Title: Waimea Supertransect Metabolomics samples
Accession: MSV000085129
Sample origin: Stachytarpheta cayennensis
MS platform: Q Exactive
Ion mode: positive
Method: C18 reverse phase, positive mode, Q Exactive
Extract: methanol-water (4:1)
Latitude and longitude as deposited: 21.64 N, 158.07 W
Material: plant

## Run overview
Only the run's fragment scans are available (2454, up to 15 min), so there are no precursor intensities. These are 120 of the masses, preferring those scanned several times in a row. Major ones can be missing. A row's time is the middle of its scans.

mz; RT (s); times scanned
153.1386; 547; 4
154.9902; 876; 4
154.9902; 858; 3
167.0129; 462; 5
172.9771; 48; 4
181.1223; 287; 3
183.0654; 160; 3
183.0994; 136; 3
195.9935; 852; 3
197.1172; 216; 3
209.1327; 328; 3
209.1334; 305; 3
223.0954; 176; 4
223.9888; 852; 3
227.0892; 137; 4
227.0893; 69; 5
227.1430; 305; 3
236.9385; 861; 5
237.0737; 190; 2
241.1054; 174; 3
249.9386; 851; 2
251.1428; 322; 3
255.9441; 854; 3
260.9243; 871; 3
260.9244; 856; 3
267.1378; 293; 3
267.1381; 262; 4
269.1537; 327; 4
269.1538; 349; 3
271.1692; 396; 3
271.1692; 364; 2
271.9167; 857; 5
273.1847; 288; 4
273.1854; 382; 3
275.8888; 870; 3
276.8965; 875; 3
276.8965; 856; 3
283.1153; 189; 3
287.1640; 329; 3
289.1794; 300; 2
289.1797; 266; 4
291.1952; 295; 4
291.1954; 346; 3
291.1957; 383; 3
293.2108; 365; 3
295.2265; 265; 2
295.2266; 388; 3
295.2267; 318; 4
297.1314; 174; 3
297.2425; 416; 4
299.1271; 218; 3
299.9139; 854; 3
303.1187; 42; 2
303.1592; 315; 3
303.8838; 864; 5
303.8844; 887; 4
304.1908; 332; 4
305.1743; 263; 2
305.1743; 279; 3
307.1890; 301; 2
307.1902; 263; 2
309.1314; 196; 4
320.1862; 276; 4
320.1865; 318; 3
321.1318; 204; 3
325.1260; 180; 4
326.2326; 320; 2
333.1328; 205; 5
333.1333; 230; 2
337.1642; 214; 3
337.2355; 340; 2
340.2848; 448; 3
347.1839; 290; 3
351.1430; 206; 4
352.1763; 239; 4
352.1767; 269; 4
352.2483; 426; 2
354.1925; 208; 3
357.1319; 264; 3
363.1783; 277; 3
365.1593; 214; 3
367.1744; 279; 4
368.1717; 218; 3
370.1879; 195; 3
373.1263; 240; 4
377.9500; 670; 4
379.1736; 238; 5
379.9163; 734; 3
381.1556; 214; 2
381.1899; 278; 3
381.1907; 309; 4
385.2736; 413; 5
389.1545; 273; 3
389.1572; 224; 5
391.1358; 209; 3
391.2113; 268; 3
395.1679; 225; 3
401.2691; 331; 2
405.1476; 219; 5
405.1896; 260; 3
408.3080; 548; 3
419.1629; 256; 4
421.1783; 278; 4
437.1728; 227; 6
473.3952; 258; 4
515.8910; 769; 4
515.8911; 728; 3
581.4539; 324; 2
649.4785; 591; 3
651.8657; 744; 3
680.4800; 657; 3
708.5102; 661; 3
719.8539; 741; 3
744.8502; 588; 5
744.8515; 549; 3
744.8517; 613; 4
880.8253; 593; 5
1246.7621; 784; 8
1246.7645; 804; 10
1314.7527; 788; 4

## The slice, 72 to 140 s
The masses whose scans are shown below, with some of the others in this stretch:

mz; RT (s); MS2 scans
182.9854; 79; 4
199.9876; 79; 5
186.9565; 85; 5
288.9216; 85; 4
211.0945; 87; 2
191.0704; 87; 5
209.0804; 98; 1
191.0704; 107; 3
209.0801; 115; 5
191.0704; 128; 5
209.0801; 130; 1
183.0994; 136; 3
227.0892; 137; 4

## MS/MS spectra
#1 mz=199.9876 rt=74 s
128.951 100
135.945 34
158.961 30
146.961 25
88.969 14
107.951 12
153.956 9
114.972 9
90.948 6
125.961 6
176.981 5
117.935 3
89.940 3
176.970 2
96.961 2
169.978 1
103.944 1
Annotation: Likely inorganic or metal-containing ion.

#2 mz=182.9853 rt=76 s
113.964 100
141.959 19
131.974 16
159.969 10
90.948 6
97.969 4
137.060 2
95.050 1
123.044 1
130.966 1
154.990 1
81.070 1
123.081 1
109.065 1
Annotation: Likely inorganic or metal-containing ion.

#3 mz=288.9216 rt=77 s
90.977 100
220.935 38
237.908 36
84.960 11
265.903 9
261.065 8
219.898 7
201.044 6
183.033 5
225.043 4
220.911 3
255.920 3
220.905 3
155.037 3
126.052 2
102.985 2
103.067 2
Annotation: Likely inorganic or metal-containing ion.

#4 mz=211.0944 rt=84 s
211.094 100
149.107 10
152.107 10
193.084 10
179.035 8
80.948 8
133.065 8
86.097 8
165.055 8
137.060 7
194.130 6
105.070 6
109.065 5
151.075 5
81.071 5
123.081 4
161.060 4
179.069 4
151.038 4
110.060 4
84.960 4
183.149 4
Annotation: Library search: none. Formula: undetermined. Losses from the precursor: H2O to 193.084, CH4O to 179.069. By mass alone: 81.071 C6H9+.

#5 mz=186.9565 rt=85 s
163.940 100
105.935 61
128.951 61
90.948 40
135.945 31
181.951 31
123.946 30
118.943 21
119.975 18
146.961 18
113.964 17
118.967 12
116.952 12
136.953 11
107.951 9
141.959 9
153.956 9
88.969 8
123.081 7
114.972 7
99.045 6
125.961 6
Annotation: Likely inorganic or metal-containing ion.

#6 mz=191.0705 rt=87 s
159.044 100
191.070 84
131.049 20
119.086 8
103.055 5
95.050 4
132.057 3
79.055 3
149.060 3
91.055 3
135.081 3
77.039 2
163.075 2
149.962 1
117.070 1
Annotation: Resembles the [M+H-H2O]+ spectrum of Sinapyl alcohol (COc1cc(C=CCO)cc(OC)c1O, m/z 193.0859); the precursor differs by -H2. Ion formula C11H11O3+. The scaffold is a hypothesis.
Fragment ions: 191.070 precursor; 163.075 C10H11O2+; 159.044 C10H7O2+; 149.060 C9H9O2+; 135.081 C9H11O+; 131.049 C9H7O+; 119.086 C9H11+; 117.070 C9H9+; 103.055 C8H7+; 95.050 C6H7O+; 91.055 C7H7+; 79.055 C6H7+; 77.039 C6H5+

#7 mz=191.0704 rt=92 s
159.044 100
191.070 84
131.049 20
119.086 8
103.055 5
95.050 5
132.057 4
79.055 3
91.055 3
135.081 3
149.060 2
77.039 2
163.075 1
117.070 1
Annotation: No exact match. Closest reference: Sinapyl alcohol, COc1cc(C=CCO)cc(OC)c1O ([M+H-H2O]+ 193.0859), shifted by -2.0157 (-H2). Ion formula C11H11O3+. Treat the relationship as a lead only.
Fragment ions: 191.070 precursor; 163.075 C10H11O2+; 159.044 C10H7O2+; 149.060 C9H9O2+; 135.081 C9H11O+; 131.049 C9H7O+; 119.086 C9H11+; 117.070 C9H9+; 103.055 C8H7+; 95.050 C6H7O+; 91.055 C7H7+; 79.055 C6H7+; 77.039 C6H5+

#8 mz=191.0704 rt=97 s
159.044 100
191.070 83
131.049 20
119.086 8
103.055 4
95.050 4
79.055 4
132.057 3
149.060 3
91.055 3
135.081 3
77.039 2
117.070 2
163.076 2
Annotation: Level 3: related to the [M+H-H2O]+ ion of Sinapyl alcohol, COc1cc(C=CCO)cc(OC)c1O, with -H2 (-2.0157 Da). Ion formula C11H11O3+. The link is tentative.
Fragment ions: 191.070 precursor; 163.076 C10H11O2+; 159.044 C10H7O2+; 149.060 C9H9O2+; 135.081 C9H11O+; 131.049 C9H7O+; 119.086 C9H11+; 117.070 C9H9+; 103.055 C8H7+; 95.050 C6H7O+; 91.055 C7H7+; 79.055 C6H7+; 77.039 C6H5+

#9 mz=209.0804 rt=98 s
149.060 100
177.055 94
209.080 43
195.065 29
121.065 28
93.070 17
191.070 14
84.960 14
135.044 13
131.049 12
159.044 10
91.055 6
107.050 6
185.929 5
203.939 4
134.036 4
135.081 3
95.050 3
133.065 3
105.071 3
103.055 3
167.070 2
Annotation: Composition C11H13O4+; not identified further.
Fragment ions: 209.080 precursor; 195.065 C10H11O4+; 191.070 C11H11O3+; 177.055 C10H9O3+; 159.044 C10H7O2+; 149.060 C9H9O2+; 135.044 C8H7O2+; 131.049 C9H7O+; 121.065 C8H9O+; 107.050 C7H7O+; 93.070 C7H9+; 91.055 C7H7+

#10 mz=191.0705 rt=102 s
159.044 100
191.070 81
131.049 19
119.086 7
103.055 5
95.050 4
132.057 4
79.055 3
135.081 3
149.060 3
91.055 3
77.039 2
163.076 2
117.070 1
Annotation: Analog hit: Sinapyl alcohol | COc1cc(C=CCO)cc(OC)c1O | [M+H-H2O]+ | delta -2.0157 | -H2. Ion formula C11H11O3+. The scaffold is a hypothesis.
Fragment ions: 191.070 precursor; 163.076 C10H11O2+; 159.044 C10H7O2+; 149.060 C9H9O2+; 135.081 C9H11O+; 131.049 C9H7O+; 119.086 C9H11+; 117.070 C9H9+; 103.055 C8H7+; 95.050 C6H7O+; 91.055 C7H7+; 79.055 C6H7+; 77.039 C6H5+

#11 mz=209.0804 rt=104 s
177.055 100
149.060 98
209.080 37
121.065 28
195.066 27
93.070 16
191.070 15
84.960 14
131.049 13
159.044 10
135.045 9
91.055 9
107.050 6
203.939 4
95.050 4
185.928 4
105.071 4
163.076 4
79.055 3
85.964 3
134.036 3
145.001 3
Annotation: Composition C11H13O4+; not identified further.
Fragment ions: 209.080 precursor; 195.066 C10H11O4+; 191.070 C11H11O3+; 177.055 C10H9O3+; 159.044 C10H7O2+; 149.060 C9H9O2+; 135.045 C8H7O2+; 131.049 C9H7O+; 121.065 C8H9O+; 107.050 C7H7O+; 105.071 C8H9+; 95.050 C6H7O+; 93.070 C7H9+; 91.055 C7H7+

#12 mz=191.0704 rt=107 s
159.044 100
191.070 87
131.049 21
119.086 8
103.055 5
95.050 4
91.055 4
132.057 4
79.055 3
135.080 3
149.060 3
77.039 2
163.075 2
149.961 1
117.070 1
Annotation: Level 3: related to the [M+H-H2O]+ ion of Sinapyl alcohol, COc1cc(C=CCO)cc(OC)c1O, with -H2 (-2.0157 Da). Ion formula C11H11O3+. The formula is firmer than the structure.
Fragment ions: 191.070 precursor; 163.075 C10H11O2+; 159.044 C10H7O2+; 149.060 C9H9O2+; 135.080 C9H11O+; 131.049 C9H7O+; 119.086 C9H11+; 117.070 C9H9+; 103.055 C8H7+; 95.050 C6H7O+; 91.055 C7H7+; 79.055 C6H7+; 77.039 C6H5+

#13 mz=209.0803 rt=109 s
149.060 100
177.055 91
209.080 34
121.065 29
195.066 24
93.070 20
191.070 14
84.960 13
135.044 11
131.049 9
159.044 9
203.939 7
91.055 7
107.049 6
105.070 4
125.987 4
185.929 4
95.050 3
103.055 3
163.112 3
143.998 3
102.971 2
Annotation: Composition C11H13O4+; not identified further.
Fragment ions: 209.080 precursor; 195.066 C10H11O4+; 191.070 C11H11O3+; 177.055 C10H9O3+; 159.044 C10H7O2+; 149.060 C9H9O2+; 135.044 C8H7O2+; 131.049 C9H7O+; 121.065 C8H9O+; 107.049 C7H7O+; 93.070 C7H9+; 91.055 C7H7+

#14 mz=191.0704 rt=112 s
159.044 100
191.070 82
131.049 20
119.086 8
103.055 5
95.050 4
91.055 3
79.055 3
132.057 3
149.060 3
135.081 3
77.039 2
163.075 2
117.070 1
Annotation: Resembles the [M+H-H2O]+ spectrum of Sinapyl alcohol (COc1cc(C=CCO)cc(OC)c1O, m/z 193.0859); the precursor differs by -H2. Ion formula C11H11O3+. The formula is firmer than the structure.
Fragment ions: 191.070 precursor; 163.075 C10H11O2+; 159.044 C10H7O2+; 149.060 C9H9O2+; 135.081 C9H11O+; 131.049 C9H7O+; 119.086 C9H11+; 117.070 C9H9+; 103.055 C8H7+; 95.050 C6H7O+; 91.055 C7H7+; 79.055 C6H7+; 77.039 C6H5+

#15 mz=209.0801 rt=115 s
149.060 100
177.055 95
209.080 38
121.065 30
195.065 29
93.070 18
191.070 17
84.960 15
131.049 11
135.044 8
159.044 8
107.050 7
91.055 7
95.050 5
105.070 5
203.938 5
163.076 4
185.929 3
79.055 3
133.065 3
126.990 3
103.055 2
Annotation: Composition C11H13O4+; not identified further.
Fragment ions: 209.080 precursor; 195.065 C10H11O4+; 191.070 C11H11O3+; 177.055 C10H9O3+; 159.044 C10H7O2+; 149.060 C9H9O2+; 135.044 C8H7O2+; 131.049 C9H7O+; 121.065 C8H9O+; 107.050 C7H7O+; 105.070 C8H9+; 95.050 C6H7O+; 93.070 C7H9+; 91.055 C7H7+

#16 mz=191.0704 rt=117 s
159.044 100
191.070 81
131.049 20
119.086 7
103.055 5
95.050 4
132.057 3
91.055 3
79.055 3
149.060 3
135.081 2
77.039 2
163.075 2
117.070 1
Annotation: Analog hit: Sinapyl alcohol | COc1cc(C=CCO)cc(OC)c1O | [M+H-H2O]+ | delta -2.0157 | -H2. Ion formula C11H11O3+. Treat the relationship as a lead only.
Fragment ions: 191.070 precursor; 163.075 C10H11O2+; 159.044 C10H7O2+; 149.060 C9H9O2+; 135.081 C9H11O+; 131.049 C9H7O+; 119.086 C9H11+; 117.070 C9H9+; 103.055 C8H7+; 95.050 C6H7O+; 91.055 C7H7+; 79.055 C6H7+; 77.039 C6H5+

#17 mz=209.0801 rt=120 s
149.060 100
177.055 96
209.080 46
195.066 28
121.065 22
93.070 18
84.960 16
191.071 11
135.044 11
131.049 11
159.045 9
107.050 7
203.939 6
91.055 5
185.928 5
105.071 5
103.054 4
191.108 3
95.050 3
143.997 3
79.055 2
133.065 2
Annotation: Composition C11H13O4+; not identified further.
Fragment ions: 209.080 precursor; 195.066 C10H11O4+; 191.071 C11H11O3+; 177.055 C10H9O3+; 159.045 C10H7O2+; 149.060 C9H9O2+; 135.044 C8H7O2+; 131.049 C9H7O+; 121.065 C8H9O+; 107.050 C7H7O+; 105.071 C8H9+; 93.070 C7H9+; 91.055 C7H7+

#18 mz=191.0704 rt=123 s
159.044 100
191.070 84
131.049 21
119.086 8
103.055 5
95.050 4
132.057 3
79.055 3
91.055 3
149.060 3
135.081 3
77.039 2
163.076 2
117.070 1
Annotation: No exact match. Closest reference: Sinapyl alcohol, COc1cc(C=CCO)cc(OC)c1O ([M+H-H2O]+ 193.0859), shifted by -2.0157 (-H2). That gives C11H11O3+. The scaffold is a hypothesis.
Fragment ions: 191.070 precursor; 163.076 C10H11O2+; 159.044 C10H7O2+; 149.060 C9H9O2+; 135.081 C9H11O+; 131.049 C9H7O+; 119.086 C9H11+; 117.070 C9H9+; 103.055 C8H7+; 95.050 C6H7O+; 91.055 C7H7+; 79.055 C6H7+; 77.039 C6H5+

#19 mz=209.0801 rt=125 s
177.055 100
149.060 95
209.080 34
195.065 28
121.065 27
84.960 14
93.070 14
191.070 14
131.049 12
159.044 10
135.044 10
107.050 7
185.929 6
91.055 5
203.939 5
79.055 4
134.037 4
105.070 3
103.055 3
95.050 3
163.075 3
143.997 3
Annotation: Composition C11H13O4+; not identified further.
Fragment ions: 209.080 precursor; 195.065 C10H11O4+; 191.070 C11H11O3+; 177.055 C10H9O3+; 159.044 C10H7O2+; 149.060 C9H9O2+; 135.044 C8H7O2+; 131.049 C9H7O+; 121.065 C8H9O+; 107.050 C7H7O+; 93.070 C7H9+; 91.055 C7H7+; 79.055 C6H7+

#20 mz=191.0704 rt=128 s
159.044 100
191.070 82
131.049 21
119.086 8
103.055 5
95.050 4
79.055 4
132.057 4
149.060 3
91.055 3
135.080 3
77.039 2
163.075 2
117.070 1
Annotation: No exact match. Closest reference: Sinapyl alcohol, COc1cc(C=CCO)cc(OC)c1O ([M+H-H2O]+ 193.0859), shifted by -2.0157 (-H2). That gives C11H11O3+. The link is tentative.
Fragment ions: 191.070 precursor; 163.075 C10H11O2+; 159.044 C10H7O2+; 149.060 C9H9O2+; 135.080 C9H11O+; 131.049 C9H7O+; 119.086 C9H11+; 117.070 C9H9+; 103.055 C8H7+; 95.050 C6H7O+; 91.055 C7H7+; 79.055 C6H7+; 77.039 C6H5+

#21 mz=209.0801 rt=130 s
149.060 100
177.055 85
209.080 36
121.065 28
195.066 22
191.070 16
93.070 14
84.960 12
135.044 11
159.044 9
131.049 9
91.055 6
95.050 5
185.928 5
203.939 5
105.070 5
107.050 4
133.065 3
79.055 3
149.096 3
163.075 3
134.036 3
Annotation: Composition C11H13O4+; not identified further.
Fragment ions: 209.080 precursor; 195.066 C10H11O4+; 191.070 C11H11O3+; 177.055 C10H9O3+; 159.044 C10H7O2+; 149.060 C9H9O2+; 135.044 C8H7O2+; 131.049 C9H7O+; 121.065 C8H9O+; 107.050 C7H7O+; 105.070 C8H9+; 95.050 C6H7O+; 93.070 C7H9+; 91.055 C7H7+

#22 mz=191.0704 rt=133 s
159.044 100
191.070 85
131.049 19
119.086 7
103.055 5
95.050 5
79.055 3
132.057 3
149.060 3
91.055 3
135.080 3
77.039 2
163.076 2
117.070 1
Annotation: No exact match. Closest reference: Sinapyl alcohol, COc1cc(C=CCO)cc(OC)c1O ([M+H-H2O]+ 193.0859), shifted by -2.0157 (-H2). That gives C11H11O3+. The link is tentative.
Fragment ions: 191.070 precursor; 163.076 C10H11O2+; 159.044 C10H7O2+; 149.060 C9H9O2+; 135.080 C9H11O+; 131.049 C9H7O+; 119.086 C9H11+; 117.070 C9H9+; 103.055 C8H7+; 95.050 C6H7O+; 91.055 C7H7+; 79.055 C6H7+; 77.039 C6H5+

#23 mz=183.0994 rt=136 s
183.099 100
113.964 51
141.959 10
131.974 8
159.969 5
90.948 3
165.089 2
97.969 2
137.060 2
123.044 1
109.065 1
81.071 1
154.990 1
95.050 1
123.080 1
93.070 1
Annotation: Likely inorganic or metal-containing ion. A better scan would help confirm this.

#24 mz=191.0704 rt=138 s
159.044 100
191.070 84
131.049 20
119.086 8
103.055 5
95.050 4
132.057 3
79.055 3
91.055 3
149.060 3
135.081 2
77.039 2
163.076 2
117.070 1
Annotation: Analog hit: Sinapyl alcohol | COc1cc(C=CCO)cc(OC)c1O | [M+H-H2O]+ | delta -2.0157 | -H2. That gives C11H11O3+. The link is tentative.
Fragment ions: 191.070 precursor; 163.076 C10H11O2+; 159.044 C10H7O2+; 149.060 C9H9O2+; 135.081 C9H11O+; 131.049 C9H7O+; 119.086 C9H11+; 117.070 C9H9+; 103.055 C8H7+; 95.050 C6H7O+; 91.055 C7H7+; 79.055 C6H7+; 77.039 C6H5+

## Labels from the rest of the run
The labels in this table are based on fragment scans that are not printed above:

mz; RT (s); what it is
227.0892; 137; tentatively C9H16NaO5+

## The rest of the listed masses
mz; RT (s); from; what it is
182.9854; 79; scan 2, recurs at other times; probably an inorganic or metal-containing ion (perhaps background, or a peak's tail)
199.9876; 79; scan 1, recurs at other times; probably an inorganic or metal-containing ion (perhaps background, or a peak's tail)
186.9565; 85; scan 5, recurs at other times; probably an inorganic or metal-containing ion (perhaps background, or a peak's tail)
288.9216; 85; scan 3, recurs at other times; probably an inorganic or metal-containing ion (perhaps background, or a peak's tail)
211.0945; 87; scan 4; unassigned
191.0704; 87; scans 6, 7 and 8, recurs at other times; C11H11O3+ (perhaps background, or a peak's tail)
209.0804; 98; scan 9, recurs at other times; C11H13O4+ (perhaps background, or a peak's tail)
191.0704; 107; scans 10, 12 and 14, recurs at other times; C11H11O3+ (perhaps background, or a peak's tail)
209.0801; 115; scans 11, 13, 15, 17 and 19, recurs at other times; C11H13O4+ (perhaps background, or a peak's tail)
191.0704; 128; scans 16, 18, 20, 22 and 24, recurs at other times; C11H11O3+ (perhaps background, or a peak's tail)
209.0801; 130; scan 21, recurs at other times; C11H13O4+ (perhaps background, or a peak's tail)
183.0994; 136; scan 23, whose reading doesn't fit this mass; unassigned